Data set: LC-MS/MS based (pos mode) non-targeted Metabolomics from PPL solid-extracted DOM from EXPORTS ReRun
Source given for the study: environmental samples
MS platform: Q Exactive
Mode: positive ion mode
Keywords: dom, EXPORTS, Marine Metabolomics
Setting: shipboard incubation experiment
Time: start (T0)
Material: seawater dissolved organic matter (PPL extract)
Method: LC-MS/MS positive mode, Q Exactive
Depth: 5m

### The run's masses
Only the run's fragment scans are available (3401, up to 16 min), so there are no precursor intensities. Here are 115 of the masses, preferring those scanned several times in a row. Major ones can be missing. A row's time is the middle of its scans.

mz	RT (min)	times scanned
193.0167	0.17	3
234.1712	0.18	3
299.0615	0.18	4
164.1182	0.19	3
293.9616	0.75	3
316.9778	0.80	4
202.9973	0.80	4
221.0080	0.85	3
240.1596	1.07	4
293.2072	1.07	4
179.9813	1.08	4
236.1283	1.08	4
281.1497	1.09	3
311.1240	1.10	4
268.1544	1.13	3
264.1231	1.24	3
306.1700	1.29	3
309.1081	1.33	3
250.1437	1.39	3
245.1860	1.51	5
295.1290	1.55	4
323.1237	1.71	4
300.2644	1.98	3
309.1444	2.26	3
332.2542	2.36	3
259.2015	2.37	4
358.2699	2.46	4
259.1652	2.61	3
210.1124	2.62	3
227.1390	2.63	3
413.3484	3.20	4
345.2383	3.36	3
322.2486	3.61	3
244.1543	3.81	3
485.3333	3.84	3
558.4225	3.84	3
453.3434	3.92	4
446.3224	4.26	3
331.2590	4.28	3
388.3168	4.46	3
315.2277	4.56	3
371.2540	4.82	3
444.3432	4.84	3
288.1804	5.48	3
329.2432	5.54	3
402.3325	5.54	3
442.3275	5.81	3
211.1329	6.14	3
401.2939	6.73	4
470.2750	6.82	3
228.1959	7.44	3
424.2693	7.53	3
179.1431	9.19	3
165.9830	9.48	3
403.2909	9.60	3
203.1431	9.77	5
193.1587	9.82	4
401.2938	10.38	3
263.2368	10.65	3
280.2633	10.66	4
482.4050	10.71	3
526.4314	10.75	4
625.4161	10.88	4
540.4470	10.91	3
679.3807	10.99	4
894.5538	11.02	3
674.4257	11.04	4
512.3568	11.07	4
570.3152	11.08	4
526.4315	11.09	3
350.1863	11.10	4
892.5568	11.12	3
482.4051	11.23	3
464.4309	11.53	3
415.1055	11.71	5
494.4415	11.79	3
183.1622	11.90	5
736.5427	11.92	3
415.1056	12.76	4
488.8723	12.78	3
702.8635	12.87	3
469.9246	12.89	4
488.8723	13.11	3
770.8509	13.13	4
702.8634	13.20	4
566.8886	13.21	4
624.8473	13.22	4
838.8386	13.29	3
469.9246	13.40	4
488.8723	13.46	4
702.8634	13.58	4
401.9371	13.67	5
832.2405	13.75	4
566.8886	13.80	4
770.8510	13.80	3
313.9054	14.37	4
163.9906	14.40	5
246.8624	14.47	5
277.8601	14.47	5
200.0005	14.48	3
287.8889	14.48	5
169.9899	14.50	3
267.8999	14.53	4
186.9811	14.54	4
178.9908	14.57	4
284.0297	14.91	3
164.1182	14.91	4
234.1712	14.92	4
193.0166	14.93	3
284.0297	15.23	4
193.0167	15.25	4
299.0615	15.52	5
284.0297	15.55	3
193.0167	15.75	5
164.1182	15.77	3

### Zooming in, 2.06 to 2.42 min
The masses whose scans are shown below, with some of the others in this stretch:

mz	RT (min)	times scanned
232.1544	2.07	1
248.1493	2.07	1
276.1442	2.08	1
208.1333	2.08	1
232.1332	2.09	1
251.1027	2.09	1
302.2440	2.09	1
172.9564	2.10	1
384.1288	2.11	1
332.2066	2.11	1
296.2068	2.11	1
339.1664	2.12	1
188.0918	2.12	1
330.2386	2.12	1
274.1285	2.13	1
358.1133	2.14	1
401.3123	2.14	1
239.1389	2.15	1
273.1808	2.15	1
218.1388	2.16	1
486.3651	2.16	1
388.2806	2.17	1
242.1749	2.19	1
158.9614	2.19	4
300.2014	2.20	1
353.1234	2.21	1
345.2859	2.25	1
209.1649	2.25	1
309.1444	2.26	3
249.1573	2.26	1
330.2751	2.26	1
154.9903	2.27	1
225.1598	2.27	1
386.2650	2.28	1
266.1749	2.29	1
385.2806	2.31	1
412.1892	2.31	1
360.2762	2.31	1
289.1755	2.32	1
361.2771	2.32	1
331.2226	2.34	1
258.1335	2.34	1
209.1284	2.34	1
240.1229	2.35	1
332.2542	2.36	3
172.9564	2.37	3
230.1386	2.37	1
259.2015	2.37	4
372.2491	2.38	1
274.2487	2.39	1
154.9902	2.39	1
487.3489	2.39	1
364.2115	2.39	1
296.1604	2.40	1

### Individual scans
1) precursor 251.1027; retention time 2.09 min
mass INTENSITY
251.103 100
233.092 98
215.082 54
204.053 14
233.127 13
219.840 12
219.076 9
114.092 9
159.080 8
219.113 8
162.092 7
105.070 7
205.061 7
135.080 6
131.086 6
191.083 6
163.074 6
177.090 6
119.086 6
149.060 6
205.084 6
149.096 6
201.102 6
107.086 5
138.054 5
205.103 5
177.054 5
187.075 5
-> Ion formula C12H15N2O4+; adduct and structure open. Estimated probability 0.98.
Fragment ions:
- 105.070 C8H9+
- 107.086 C8H11+
- 114.092 C6H12NO+
- 119.086 C9H11+
- 131.086 C10H11+
- 135.080 C9H11O+
- 138.054 C7H8NO2+
- 149.060 C9H9O2+
- 149.096 C10H13O+
- 162.092 C10H12NO+ (loss of C2H3NO3)
- 177.054 C10H9O3+ (loss of C2H6N2O)
- 204.053 C10H8N2O3+•
- 205.061 C10H9N2O3+ (loss of C2H6O)
- 215.082 C12H11N2O2+ (loss of 2 H2O)
- 233.092 C12H13N2O3+ (loss of H2O)
- 251.103 C12H15N2O4+ precursor

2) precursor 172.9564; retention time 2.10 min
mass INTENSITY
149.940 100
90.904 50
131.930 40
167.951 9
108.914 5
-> Reads as inorganic or metal-containing ion. Estimated probability 0.80.

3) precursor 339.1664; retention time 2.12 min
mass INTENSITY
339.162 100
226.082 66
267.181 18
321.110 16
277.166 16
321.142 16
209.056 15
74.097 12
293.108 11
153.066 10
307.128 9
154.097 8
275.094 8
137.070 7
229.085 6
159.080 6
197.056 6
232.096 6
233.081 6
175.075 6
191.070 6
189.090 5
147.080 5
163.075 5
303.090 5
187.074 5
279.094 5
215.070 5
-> Fragments with one fitting formula: 74.097 C4H12N+. Ranked ion formulas (unconfirmed): C15H23N4O5+ 0.11.

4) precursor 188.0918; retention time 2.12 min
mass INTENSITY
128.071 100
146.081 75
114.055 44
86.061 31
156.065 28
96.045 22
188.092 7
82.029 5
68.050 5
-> Ion formula C8H14NO4+; adduct and structure open. Estimated probability 1.00.
Fragment ions:
- 68.050 C4H6N+
- 82.029 C4H4NO+
- 86.061 C4H8NO+
- 96.045 C5H6NO+ (loss of C3H8O3)
- 114.055 C5H8NO2+ (loss of C3H6O2)
- 128.071 C6H10NO2+ (loss of C2H4O2)
- 146.081 C6H12NO3+ (loss of C2H2O)
- 156.065 C7H10NO3+ (loss of CH4O)
- 188.092 C8H14NO4+ precursor

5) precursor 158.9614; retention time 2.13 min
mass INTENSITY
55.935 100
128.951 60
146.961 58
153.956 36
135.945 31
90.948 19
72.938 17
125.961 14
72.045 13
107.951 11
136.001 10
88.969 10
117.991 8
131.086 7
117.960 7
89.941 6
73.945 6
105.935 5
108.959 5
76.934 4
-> Reads as salt cluster ion. Estimated probability 0.80.

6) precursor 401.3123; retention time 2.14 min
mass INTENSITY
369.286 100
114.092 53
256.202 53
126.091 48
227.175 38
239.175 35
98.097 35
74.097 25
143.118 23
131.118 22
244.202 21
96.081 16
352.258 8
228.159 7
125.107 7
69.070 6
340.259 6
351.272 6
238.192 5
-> C20H41N4O4+; most likely C20H40N4O4 as [M+H]+. No structure assigned. Estimated probability 0.88.
Fragment ions:
- 69.070 C5H9+
- 74.097 C4H12N+
- 96.081 C6H10N+
- 98.097 C6H12N+
- 114.092 C6H12NO+
- 125.107 C7H13N2+
- 126.091 C7H12NO+
- 131.118 C6H15N2O+
- 143.118 C7H15N2O+
- 227.175 C12H23N2O2+
- 238.192 C13H24N3O+
- 239.175 C13H23N2O2+
- 244.202 C12H26N3O2+
- 256.202 C13H26N3O2+
- 369.286 C19H37N4O3+ (loss of CH4O)

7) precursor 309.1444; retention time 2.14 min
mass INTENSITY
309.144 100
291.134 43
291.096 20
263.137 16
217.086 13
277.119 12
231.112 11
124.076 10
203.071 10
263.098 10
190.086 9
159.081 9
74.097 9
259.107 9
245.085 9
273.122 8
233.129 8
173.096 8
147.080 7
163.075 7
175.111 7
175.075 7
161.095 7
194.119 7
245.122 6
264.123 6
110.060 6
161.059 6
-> C15H21N2O5+; most likely C15H20N2O5 as [M+H]+. No structure assigned. Estimated probability 0.77.
Chance of each structure for C15H20N2O5 [M+H]+:
- COCC(=O)Nc1ccc(C(O)C2COCC(=O)N2C)cc1 (0.14)
- COCC(=O)Nc1ccc(C2OCC(=O)N(C)C2CO)cc1 (0.08)
- COC(=O)C1CCc2c(C(=O)O)nc(C3CCOCC3)n2C1 (0.03)
- none of these (0.75)
Fragment ions:
- 74.097 C4H12N+
- 110.060 C6H8NO+
- 124.076 C7H10NO+
- 159.081 C11H11O+
- 161.059 C10H9O2+
- 163.075 C10H11O2+
- 173.096 C12H13O+
- 175.075 C11H11O2+
- 175.111 C12H15O+
- 190.086 C11H12NO2+
- 194.119 C11H16NO2+
- 203.071 C12H11O3+
- 217.086 C13H13O3+ (loss of C2H8N2O2)
- 233.129 C13H17N2O2+ (loss of C2H4O3)
- 259.107 C14H15N2O3+
- 277.119 C14H17N2O4+ (loss of CH4O)
- 291.134 C15H19N2O4+ (loss of H2O)
- 309.144 C15H21N2O5+ precursor

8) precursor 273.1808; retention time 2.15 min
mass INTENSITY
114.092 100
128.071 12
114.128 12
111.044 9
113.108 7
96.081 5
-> C13H25N2O4+; most likely C13H24N2O4 as [M+H]+. No structure assigned. Estimated probability 0.96.
Chance of each structure for C13H24N2O4 [M+H]+:
- NC(=O)CCCCCNC(=O)CCCCCC(=O)O (in silico) (0.07)
- CC(=O)NCCCCNC(=O)CCCCCC(=O)O (in silico) (0.05)
- 5-(6-acetamidohexanoylamino)pentanoic acid, CC(=O)NCCCCCC(=O)NCCCCC(=O)O (0.03)
- none of these (0.85)
Fragment ions:
- 96.081 C6H10N+
- 111.044 C6H7O2+
- 113.108 C6H13N2+
- 114.092 C6H12NO+
- 114.128 C7H16N+
- 128.071 C6H10NO2+

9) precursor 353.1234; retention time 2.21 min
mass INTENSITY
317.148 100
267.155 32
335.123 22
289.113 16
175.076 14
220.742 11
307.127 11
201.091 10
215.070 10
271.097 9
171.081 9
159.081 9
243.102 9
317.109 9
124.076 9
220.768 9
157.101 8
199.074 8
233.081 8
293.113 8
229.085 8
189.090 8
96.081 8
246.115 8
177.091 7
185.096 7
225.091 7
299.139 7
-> Neutral losses: HCl to 317.148. Fragments with one fitting formula: 157.101 C12H13+, 124.076 C7H10NO+, 96.081 C6H10N+.

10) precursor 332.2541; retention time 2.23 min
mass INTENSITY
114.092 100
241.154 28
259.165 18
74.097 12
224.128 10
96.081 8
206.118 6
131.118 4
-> Tentative composition C16H34N3O4+. Estimated probability 0.57.
Fragment ions:
- 74.097 C4H12N+
- 96.081 C6H10N+
- 114.092 C6H12NO+
- 131.118 C6H15N2O+
- 259.165 C12H23N2O4+ (loss of C4H11N)

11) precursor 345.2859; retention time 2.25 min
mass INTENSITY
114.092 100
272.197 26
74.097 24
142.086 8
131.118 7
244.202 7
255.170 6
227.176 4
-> Tentative composition C17H37N4O3+. Another ion of the same compound would help confirm this. Estimated probability 0.58.
Fragment ions:
- 74.097 C4H12N+
- 114.092 C6H12NO+
- 131.118 C6H15N2O+
- 142.086 C7H12NO2+
- 227.176 C12H23N2O2+
- 244.202 C12H26N3O2+
- 272.197 C13H26N3O3+ (loss of C4H11N)

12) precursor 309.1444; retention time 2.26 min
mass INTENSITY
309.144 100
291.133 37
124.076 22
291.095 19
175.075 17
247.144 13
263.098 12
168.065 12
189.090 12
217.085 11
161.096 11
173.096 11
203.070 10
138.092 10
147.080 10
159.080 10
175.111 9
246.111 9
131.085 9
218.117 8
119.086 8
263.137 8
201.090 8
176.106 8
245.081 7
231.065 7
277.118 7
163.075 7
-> Ion formula C15H21N2O5+; adduct and structure open. This scan alone may not settle the call.

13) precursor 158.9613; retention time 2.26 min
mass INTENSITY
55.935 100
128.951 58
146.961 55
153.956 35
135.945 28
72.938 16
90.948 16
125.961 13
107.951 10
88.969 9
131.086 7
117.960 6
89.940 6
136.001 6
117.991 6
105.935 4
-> Reads as salt cluster ion. Estimated probability 0.80.

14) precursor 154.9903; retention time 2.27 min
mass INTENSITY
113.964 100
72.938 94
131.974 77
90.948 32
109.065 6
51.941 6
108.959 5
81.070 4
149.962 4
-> Reads as inorganic or metal-containing ion. Estimated probability 0.80.

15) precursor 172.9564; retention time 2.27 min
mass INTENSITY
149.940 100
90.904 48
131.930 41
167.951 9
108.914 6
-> Reads as inorganic or metal-containing ion. Estimated probability 0.80.

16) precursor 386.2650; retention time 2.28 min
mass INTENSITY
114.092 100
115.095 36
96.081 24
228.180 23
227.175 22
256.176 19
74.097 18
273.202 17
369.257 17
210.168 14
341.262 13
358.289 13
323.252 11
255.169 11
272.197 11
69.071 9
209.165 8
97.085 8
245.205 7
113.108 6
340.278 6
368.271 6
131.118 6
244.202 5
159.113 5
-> C19H36N3O5+; most likely C19H35N3O5 as [M+H]+. No structure assigned.

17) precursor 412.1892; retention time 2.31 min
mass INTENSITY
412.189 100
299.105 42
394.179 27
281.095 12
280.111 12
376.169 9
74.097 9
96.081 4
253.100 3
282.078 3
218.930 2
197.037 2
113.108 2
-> Reads as iron adduct ion (FeC18H34N3O4+). Estimated probability 0.64.

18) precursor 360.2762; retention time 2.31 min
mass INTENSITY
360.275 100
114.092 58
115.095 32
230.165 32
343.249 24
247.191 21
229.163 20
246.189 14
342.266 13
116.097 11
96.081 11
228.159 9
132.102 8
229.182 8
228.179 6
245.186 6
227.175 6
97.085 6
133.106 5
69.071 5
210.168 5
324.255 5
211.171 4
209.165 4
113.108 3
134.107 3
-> Tentative composition C19H38NO5+.

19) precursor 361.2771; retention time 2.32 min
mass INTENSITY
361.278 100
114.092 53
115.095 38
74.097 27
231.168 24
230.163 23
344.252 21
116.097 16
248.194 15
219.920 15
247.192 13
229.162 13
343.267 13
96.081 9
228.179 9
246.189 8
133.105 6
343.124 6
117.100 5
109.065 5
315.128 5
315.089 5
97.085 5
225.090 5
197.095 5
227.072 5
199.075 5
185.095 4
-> Tentative composition C19H38NO5+. What was isolated is the M+1 isotope of that ion.

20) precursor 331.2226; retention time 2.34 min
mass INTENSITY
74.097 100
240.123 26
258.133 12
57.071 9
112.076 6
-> Ranked ion formulas (unconfirmed): C16H31N2O5+ 0.67. Top candidate: [M+H]+ of C16H30N2O5. Under C16H31N2O5+: assigned ions: 258.133 C12H20NO5+, 112.076 C6H10NO+, 74.097 C4H12N+, 57.071 C4H9+.

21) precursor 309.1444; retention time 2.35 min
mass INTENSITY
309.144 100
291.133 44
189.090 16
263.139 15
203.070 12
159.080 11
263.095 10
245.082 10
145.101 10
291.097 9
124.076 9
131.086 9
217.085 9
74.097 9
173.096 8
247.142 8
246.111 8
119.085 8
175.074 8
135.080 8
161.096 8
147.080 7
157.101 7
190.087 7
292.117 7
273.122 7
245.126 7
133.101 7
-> Tentative composition C15H21N2O5+. Estimated probability 0.88.
Fragment ions:
- 74.097 C4H12N+
- 119.085 C9H11+
- 124.076 C7H10NO+
- 131.086 C10H11+
- 133.101 C10H13+
- 135.080 C9H11O+
- 145.101 C11H13+
- 147.080 C10H11O+
- 157.101 C12H13+
- 159.080 C11H11O+
- 161.096 C11H13O+
- 173.096 C12H13O+
- 190.087 C11H12NO2+
- 245.082 C14H13O4+
- 263.139 C14H19N2O3+ (loss of CH2O2)
- 309.144 C15H21N2O5+ precursor

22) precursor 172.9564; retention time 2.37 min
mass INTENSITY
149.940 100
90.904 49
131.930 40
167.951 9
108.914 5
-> Reads as inorganic or metal-containing ion. Estimated probability 0.80.

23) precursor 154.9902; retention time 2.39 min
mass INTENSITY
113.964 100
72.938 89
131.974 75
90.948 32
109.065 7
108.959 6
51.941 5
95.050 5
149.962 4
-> Reads as inorganic or metal-containing ion. Estimated probability 0.80.

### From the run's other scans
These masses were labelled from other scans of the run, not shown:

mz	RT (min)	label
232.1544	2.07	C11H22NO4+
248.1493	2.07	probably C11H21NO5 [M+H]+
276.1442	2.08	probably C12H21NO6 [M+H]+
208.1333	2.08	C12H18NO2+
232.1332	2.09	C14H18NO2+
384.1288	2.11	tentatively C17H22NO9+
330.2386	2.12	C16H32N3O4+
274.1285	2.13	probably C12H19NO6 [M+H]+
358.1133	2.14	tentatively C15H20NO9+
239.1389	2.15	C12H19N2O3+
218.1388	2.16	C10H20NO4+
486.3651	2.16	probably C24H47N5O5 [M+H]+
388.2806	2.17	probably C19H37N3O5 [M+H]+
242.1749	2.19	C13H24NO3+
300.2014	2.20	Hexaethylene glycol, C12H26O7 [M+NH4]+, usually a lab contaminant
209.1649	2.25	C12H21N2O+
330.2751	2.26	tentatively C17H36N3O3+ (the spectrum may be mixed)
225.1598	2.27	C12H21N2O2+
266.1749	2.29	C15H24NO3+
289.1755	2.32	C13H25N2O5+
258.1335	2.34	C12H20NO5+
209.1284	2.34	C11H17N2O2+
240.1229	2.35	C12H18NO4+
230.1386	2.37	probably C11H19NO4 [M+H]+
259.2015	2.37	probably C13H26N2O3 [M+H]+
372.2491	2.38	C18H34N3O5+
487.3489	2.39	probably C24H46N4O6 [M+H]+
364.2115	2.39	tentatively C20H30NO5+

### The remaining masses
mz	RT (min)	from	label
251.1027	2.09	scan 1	C12H15N2O4+
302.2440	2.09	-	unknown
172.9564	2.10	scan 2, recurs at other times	probably an inorganic or metal-containing ion (perhaps background, or a peak's tail)
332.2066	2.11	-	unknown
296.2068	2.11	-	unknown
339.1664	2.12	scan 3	unknown
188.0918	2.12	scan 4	C8H14NO4+
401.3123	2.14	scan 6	probably C20H40N4O4 [M+H]+
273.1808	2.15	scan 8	probably C13H24N2O4 [M+H]+
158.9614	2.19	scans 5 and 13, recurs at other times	probably a salt cluster ion (perhaps background, or a peak's tail)
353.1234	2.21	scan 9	unknown
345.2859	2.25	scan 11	tentatively C17H37N4O3+
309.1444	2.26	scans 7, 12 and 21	probably C15H20N2O5 [M+H]+
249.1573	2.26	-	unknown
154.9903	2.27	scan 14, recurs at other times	probably an inorganic or metal-containing ion (perhaps background, or a peak's tail)
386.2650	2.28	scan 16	probably C19H35N3O5 [M+H]+
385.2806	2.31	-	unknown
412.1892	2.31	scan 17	probably an iron adduct ion
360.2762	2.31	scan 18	tentatively C19H38NO5+
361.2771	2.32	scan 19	perhaps an isotope peak of C19H38NO5+
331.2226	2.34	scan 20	unknown
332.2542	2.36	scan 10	tentatively C16H34N3O4+
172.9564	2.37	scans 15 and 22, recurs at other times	probably an inorganic or metal-containing ion (perhaps background, or a peak's tail)
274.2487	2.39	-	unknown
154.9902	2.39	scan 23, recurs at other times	probably an inorganic or metal-containing ion (perhaps background, or a peak's tail)
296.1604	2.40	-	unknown